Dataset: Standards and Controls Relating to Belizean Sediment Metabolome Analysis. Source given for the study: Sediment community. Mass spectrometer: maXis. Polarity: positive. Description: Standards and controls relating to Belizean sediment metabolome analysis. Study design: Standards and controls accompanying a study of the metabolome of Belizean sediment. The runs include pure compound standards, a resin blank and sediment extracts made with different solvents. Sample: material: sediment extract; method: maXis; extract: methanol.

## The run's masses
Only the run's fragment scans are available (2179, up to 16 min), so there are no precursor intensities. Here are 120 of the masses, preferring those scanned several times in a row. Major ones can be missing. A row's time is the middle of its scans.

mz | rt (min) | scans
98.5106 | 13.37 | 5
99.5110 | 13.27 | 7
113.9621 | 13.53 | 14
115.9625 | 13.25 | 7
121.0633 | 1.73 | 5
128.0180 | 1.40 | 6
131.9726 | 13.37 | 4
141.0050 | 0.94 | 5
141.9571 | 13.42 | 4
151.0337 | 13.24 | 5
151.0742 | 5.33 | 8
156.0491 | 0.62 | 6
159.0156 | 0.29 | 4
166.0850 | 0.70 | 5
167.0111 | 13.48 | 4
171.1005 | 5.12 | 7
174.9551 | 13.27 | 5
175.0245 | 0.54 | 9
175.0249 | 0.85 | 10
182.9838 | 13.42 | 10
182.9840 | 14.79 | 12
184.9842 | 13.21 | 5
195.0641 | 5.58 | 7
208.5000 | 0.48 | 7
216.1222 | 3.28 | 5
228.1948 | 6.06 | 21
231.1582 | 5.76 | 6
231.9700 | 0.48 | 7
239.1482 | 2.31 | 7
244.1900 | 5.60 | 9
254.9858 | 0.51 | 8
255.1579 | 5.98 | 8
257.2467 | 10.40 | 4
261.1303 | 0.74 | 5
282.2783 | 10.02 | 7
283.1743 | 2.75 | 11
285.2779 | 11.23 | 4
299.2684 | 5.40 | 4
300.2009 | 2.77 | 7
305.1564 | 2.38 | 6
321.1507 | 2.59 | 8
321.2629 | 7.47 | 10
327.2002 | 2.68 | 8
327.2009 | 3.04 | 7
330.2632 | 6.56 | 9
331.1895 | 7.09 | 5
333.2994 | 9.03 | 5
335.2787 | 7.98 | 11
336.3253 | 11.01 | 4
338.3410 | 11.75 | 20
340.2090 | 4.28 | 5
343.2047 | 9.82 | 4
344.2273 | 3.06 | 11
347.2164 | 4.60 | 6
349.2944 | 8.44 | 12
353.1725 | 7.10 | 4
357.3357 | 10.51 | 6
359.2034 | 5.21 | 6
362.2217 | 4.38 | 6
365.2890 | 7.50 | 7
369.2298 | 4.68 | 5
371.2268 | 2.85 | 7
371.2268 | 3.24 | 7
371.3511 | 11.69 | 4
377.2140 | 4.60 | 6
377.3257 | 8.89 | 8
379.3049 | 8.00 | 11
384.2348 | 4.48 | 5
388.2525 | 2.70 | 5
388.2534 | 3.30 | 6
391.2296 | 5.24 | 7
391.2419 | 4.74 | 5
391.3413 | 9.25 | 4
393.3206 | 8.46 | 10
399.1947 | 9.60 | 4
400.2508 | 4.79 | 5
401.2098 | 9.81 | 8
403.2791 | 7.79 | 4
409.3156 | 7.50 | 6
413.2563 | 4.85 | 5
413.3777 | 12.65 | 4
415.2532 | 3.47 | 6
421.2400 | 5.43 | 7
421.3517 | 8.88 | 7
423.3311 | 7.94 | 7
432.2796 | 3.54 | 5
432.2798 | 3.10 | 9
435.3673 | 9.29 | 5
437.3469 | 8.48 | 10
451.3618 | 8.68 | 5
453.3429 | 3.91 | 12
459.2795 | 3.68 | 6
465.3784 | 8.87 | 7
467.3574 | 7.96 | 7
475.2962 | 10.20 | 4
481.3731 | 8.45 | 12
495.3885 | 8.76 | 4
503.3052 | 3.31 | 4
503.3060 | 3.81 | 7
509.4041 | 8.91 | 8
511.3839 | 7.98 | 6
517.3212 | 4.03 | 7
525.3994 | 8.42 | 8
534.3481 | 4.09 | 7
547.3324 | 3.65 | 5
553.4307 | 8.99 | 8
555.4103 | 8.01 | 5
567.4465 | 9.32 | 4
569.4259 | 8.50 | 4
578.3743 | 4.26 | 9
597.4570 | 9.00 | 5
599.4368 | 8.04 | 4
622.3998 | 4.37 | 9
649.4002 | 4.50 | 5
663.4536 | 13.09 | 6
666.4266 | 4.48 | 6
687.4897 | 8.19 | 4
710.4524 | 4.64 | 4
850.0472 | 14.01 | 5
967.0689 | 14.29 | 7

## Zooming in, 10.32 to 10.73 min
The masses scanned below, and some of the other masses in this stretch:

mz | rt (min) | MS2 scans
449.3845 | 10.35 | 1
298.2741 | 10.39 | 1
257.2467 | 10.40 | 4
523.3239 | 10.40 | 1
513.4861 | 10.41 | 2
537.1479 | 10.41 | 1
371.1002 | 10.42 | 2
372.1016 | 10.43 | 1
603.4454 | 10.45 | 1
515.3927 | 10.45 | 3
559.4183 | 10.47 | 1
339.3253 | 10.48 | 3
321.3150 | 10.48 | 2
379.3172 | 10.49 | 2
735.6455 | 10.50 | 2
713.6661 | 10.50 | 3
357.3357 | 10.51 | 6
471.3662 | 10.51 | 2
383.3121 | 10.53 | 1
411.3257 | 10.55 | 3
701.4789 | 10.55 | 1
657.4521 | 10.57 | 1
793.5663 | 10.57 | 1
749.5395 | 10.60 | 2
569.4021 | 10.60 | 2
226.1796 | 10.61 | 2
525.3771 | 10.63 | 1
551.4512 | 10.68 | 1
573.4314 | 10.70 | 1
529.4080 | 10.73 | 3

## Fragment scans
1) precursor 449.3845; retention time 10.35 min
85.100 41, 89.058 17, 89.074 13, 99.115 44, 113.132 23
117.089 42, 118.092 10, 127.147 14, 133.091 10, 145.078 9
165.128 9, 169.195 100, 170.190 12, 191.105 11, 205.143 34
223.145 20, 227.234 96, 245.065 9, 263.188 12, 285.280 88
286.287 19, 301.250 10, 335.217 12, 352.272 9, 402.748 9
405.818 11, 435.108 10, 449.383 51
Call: Fragments with one fitting formula: 170.190 C11H24N+, 169.195 C12H25+, 127.147 C9H19+.

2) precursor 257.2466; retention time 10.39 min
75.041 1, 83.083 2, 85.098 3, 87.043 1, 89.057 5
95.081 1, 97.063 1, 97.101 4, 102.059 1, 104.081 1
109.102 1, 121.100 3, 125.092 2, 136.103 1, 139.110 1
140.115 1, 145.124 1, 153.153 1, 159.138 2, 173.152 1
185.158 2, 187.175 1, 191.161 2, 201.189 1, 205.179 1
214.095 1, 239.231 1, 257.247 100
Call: Ion formula C16H33O2+; adduct and structure open.

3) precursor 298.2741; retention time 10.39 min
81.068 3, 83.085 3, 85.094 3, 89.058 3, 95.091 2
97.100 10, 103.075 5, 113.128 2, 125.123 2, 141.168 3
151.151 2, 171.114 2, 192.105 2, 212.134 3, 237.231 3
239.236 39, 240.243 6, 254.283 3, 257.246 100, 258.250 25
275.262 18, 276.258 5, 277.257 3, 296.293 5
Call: Ion formula C18H36NO2+; adduct and structure open. (p = 0.95).
Annotated peaks: m/z 257.246 C16H33O2+ (loss of C2H3N); m/z 239.236 C16H31O+ (loss of C2H5NO); m/z 103.075 C5H11O2+; m/z 97.100 C7H13+

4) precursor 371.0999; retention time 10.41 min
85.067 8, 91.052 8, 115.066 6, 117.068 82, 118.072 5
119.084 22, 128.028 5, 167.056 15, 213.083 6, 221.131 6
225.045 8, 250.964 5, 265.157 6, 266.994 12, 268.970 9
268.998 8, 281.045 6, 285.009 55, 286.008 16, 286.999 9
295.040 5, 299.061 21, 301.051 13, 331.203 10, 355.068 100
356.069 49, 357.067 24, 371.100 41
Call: Reads as siloxane background ion. A better scan would help confirm this. (p = 0.93)

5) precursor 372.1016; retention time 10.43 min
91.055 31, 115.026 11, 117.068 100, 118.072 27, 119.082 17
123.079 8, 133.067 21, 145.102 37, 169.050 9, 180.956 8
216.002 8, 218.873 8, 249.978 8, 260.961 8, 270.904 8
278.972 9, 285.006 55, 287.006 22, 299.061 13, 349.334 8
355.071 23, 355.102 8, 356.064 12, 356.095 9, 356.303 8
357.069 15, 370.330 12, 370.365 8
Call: Fragments with one fitting formula: 169.050 C9H5N4+, 123.079 C8H11O+.

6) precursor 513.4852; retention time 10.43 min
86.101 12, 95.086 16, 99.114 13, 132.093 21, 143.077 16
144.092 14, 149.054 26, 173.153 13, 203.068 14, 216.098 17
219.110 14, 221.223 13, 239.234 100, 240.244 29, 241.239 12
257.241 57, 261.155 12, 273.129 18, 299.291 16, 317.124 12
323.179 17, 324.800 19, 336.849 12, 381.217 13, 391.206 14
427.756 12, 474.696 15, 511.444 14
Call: Ion formula probably C32H65O4+. A better scan would help confirm this. Much of the strong signal is not assigned to this ion.

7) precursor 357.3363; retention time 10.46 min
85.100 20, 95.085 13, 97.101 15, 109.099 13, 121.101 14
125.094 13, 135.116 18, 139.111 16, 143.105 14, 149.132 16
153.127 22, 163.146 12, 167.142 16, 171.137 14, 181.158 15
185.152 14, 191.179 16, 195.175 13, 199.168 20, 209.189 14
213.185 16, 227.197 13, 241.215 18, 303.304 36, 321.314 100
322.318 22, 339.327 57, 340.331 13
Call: Likely formula C22H44O3 ([M+H]+, ion C22H45O3+). (p = 0.99). Class: Fatty Acyls.
Annotated peaks: m/z 321.314 C22H41O+ (loss of 2 H2O); m/z 241.215 C15H29O2+; m/z 199.168 C12H23O2+; m/z 191.179 C14H23+; m/z 185.152 C11H21O2+; m/z 181.158 C12H21O+; m/z 171.137 C10H19O2+; m/z 167.142 C11H19O+; m/z 163.146 C12H19+; m/z 149.132 C11H17+; m/z 143.105 C8H15O2+; m/z 139.111 C9H15O+; m/z 135.116 C10H15+; m/z 125.094 C8H13O+; m/z 109.099 C8H13+; m/z 97.101 C7H13+; m/z 95.085 C7H11+; m/z 85.100 C6H13+

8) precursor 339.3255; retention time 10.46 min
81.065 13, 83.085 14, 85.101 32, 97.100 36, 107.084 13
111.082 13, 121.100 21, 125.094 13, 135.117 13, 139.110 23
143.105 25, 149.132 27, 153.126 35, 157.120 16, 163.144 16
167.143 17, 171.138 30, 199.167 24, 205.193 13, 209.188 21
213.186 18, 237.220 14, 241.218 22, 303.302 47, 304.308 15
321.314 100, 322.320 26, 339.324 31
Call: Comes out with scan 7, and together they fit one molecule, C22H44O3, as [M+H]+ there and [M+H-H2O]+ here. So this ion is probably C22H43O2+.
Annotated peaks: m/z 339.324 C22H43O2+ precursor; m/z 321.314 C22H41O+ (loss of H2O); m/z 303.302 C22H39+ (loss of 2 H2O); m/z 237.220 C16H29O+; m/z 209.188 C14H25O+; m/z 199.167 C12H23O2+; m/z 153.126 C10H17O+; m/z 149.132 C11H17+; m/z 143.105 C8H15O2+; m/z 139.110 C9H15O+; m/z 135.117 C10H15+; m/z 121.100 C9H13+; m/z 107.084 C8H11+; m/z 97.100 C7H13+; m/z 85.101 C6H13+; m/z 83.085 C6H11+

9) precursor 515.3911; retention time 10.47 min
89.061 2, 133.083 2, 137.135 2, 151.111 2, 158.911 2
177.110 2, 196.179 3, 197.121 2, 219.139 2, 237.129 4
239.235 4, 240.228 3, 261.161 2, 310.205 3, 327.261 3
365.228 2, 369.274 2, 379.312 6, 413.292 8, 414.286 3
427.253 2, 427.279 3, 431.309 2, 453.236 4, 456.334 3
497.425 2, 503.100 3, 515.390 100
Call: Ion formula probably C27H56NaO7+. Another ion of the same compound would help confirm this.

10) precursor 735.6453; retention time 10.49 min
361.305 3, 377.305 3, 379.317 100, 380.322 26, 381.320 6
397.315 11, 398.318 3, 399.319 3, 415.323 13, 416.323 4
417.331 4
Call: Elutes with scan 7, and the two masses fit one molecule, C22H44O3, as [M+H]+ there and [2M+Na]+ here. That would make the ion C44H88NaO6+.

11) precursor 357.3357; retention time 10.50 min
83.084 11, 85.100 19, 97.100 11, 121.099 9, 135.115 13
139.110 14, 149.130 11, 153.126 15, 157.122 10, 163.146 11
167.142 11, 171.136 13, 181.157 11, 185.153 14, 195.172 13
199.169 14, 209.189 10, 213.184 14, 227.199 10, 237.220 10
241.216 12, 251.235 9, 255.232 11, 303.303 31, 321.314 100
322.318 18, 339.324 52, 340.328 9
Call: Ion formula C22H45O3+; adduct and structure open. (p = 1.00). Class: Fatty Acyls.
Annotated peaks: m/z 339.324 C22H43O2+ (loss of H2O); m/z 321.314 C22H41O+ (loss of 2 H2O); m/z 303.303 C22H39+ (loss of 3 H2O); m/z 227.199 C14H27O2+; m/z 213.184 C13H25O2+; m/z 195.172 C13H23O+; m/z 185.153 C11H21O2+; m/z 181.157 C12H21O+; m/z 171.136 C10H19O2+; m/z 167.142 C11H19O+; m/z 163.146 C12H19+; m/z 157.122 C9H17O2+; m/z 153.126 C10H17O+; m/z 139.110 C9H15O+; m/z 135.115 C10H15+; m/z 121.099 C9H13+; m/z 97.100 C7H13+; m/z 85.100 C6H13+

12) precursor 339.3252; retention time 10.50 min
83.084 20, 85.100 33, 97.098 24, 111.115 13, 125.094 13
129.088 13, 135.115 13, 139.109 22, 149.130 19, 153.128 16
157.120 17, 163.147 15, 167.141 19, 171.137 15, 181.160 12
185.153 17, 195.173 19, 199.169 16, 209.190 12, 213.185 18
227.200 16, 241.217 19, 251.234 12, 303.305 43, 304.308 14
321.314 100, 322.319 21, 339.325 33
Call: Elutes with scan 7, and together they fit one molecule, C22H44O3, as [M+H]+ there and [M+H-H2O]+ here. So this ion is probably C22H43O2+.
Annotated peaks: m/z 339.325 C22H43O2+ precursor; m/z 321.314 C22H41O+ (loss of H2O); m/z 251.234 C17H31O+ (loss of C5H12O); m/z 227.200 C14H27O2+; m/z 195.173 C13H23O+; m/z 171.137 C10H19O2+; m/z 167.141 C11H19O+; m/z 163.147 C12H19+; m/z 135.115 C10H15+; m/z 111.115 C8H15+; m/z 85.100 C6H13+; m/z 83.084 C6H11+

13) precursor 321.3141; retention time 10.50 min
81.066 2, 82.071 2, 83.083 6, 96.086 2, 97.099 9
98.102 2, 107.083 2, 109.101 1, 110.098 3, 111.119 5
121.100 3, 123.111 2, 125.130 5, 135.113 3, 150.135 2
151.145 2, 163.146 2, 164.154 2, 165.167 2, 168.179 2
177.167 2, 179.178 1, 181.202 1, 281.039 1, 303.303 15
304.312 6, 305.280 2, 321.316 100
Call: Comes out with scan 7, and the two masses fit one molecule, C22H44O3, as [M+H]+ there and [M+H-2H2O]+ here. Without that clue: Mass differences fit H2O to 303.303. Fragments with one fitting formula: 121.100 C9H13+, 109.101 C8H13+.

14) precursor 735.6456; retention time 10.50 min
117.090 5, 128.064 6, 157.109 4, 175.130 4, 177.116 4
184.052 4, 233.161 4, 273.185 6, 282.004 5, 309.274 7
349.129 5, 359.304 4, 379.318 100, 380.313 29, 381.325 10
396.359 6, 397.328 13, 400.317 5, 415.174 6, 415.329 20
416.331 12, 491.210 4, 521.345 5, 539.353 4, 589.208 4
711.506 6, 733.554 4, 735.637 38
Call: Elutes with scan 7, and together they fit one molecule, C22H44O3, as [M+H]+ there and [2M+Na]+ here. That would make the ion C44H88NaO6+.
Annotated peaks: m/z 735.637 C44H88NaO6+ precursor; m/z 397.328 C24H45O4+; m/z 379.318 C24H43O3+; m/z 309.274 C18H38NaO2+; m/z 117.090 C6H13O2+

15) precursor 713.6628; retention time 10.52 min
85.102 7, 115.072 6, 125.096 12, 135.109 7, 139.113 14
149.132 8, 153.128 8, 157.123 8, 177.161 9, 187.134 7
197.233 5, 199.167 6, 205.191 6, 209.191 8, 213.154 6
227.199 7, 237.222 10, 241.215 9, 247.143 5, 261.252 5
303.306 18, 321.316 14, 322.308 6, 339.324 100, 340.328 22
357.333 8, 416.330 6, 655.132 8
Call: Elutes with scan 7, and the two masses fit one molecule, C22H44O3, as [M+H]+ there and [2M+H]+ here. So this ion is probably C44H89O6+.
Annotated peaks: m/z 357.333 C22H45O3+; m/z 339.324 C22H43O2+; m/z 241.215 C15H29O2+; m/z 227.199 C14H27O2+; m/z 149.132 C11H17+; m/z 125.096 C8H13O+

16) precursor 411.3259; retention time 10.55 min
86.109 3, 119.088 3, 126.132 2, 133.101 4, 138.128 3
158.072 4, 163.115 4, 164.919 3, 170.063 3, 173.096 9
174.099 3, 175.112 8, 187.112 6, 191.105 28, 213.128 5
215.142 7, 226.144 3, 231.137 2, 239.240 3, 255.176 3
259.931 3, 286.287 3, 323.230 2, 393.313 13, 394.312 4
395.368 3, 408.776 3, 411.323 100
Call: Ion formula probably C28H43O2+.

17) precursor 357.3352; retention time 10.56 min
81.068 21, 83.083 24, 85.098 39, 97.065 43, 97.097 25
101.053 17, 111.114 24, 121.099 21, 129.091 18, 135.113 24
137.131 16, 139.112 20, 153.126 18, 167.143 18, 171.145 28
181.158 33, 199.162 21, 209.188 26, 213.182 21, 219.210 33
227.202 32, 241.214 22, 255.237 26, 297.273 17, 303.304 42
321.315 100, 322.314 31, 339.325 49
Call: Ion formula C22H45O3+; adduct and structure open. Much of the strong signal is not assigned to this ion.

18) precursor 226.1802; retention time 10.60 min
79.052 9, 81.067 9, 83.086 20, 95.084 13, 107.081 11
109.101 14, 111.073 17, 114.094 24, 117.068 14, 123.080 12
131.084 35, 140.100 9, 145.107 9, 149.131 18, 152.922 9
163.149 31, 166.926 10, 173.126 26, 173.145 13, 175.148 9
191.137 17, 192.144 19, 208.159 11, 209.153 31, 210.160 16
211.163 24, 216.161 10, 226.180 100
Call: Ion formula probably C13H24NO2+.

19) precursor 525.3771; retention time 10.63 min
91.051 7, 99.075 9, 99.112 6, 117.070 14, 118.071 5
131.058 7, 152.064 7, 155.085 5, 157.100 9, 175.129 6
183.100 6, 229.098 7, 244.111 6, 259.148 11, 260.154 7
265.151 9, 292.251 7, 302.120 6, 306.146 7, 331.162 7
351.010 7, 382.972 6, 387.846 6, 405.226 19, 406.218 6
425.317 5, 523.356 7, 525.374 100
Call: Fragments with one fitting formula: 157.100 C12H13+, 155.085 C12H11+.

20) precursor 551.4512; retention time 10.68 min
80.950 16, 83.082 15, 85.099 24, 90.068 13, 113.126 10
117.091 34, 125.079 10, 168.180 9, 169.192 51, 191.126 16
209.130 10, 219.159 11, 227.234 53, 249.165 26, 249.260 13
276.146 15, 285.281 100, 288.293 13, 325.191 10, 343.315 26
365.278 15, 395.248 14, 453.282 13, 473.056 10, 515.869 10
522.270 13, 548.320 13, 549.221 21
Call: Ion formula C30H63O8+; adduct and structure open. A better scan would help confirm this.

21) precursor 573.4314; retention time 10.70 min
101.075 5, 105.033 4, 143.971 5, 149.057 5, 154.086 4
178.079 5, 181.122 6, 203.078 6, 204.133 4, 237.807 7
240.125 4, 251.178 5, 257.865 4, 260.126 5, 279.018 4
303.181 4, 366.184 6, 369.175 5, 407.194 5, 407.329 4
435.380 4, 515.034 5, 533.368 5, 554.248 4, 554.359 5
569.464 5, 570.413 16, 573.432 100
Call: Ion formula probably C30H62NaO8+. Another ion of the same compound would help confirm this.

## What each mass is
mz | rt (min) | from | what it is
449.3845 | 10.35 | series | likely an ethoxylated polymer, one of a series with steps of C2H4O
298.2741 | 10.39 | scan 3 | C18H36NO2+
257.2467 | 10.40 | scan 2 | probably C16H33O2+
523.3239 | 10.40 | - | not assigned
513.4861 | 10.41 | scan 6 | tentatively C32H65O4+ (the spectrum may be mixed)
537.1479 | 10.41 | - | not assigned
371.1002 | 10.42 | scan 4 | probably a siloxane background ion
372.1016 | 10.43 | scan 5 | not assigned
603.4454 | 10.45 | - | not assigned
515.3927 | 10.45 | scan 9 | tentatively C27H56NaO7+
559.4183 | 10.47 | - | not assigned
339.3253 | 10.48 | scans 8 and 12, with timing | probably [M+H-H2O]+ of the molecule that gives 357.3357 (C22H44O3)
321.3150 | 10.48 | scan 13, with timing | probably [M+H-2H2O]+ of the molecule that gives 357.3357 (C22H44O3)
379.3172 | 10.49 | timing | probably [M+Na]+ of the molecule that gives 357.3357 (C22H44O3)
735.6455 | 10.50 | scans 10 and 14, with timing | probably [2M+Na]+ of the molecule that gives 357.3357 (C22H44O3)
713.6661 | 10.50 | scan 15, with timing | probably [2M+H]+ of the molecule that gives 357.3357 (C22H44O3)
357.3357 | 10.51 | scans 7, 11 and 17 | probably C22H44O3 [M+H]+
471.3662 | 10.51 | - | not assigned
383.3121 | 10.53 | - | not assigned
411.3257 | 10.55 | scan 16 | tentatively C28H43O2+
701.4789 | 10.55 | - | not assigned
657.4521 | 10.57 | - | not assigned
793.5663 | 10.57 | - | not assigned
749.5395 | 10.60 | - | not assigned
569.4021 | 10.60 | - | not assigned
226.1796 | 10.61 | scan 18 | tentatively C13H24NO2+
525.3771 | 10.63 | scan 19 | not assigned
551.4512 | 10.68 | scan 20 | probably C30H63O8+
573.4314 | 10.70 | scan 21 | tentatively C30H62NaO8+
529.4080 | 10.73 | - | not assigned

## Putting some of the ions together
- At 10.51 min, 6 masses probably come from one molecule, C22H44O3: 357.3357 [M+H]+, 379.3172 [M+Na]+, 339.3253 [M+H-H2O]+, 321.3150 [M+H-2H2O]+, 713.6661 [2M+H]+ and 735.6455 [2M+Na]+.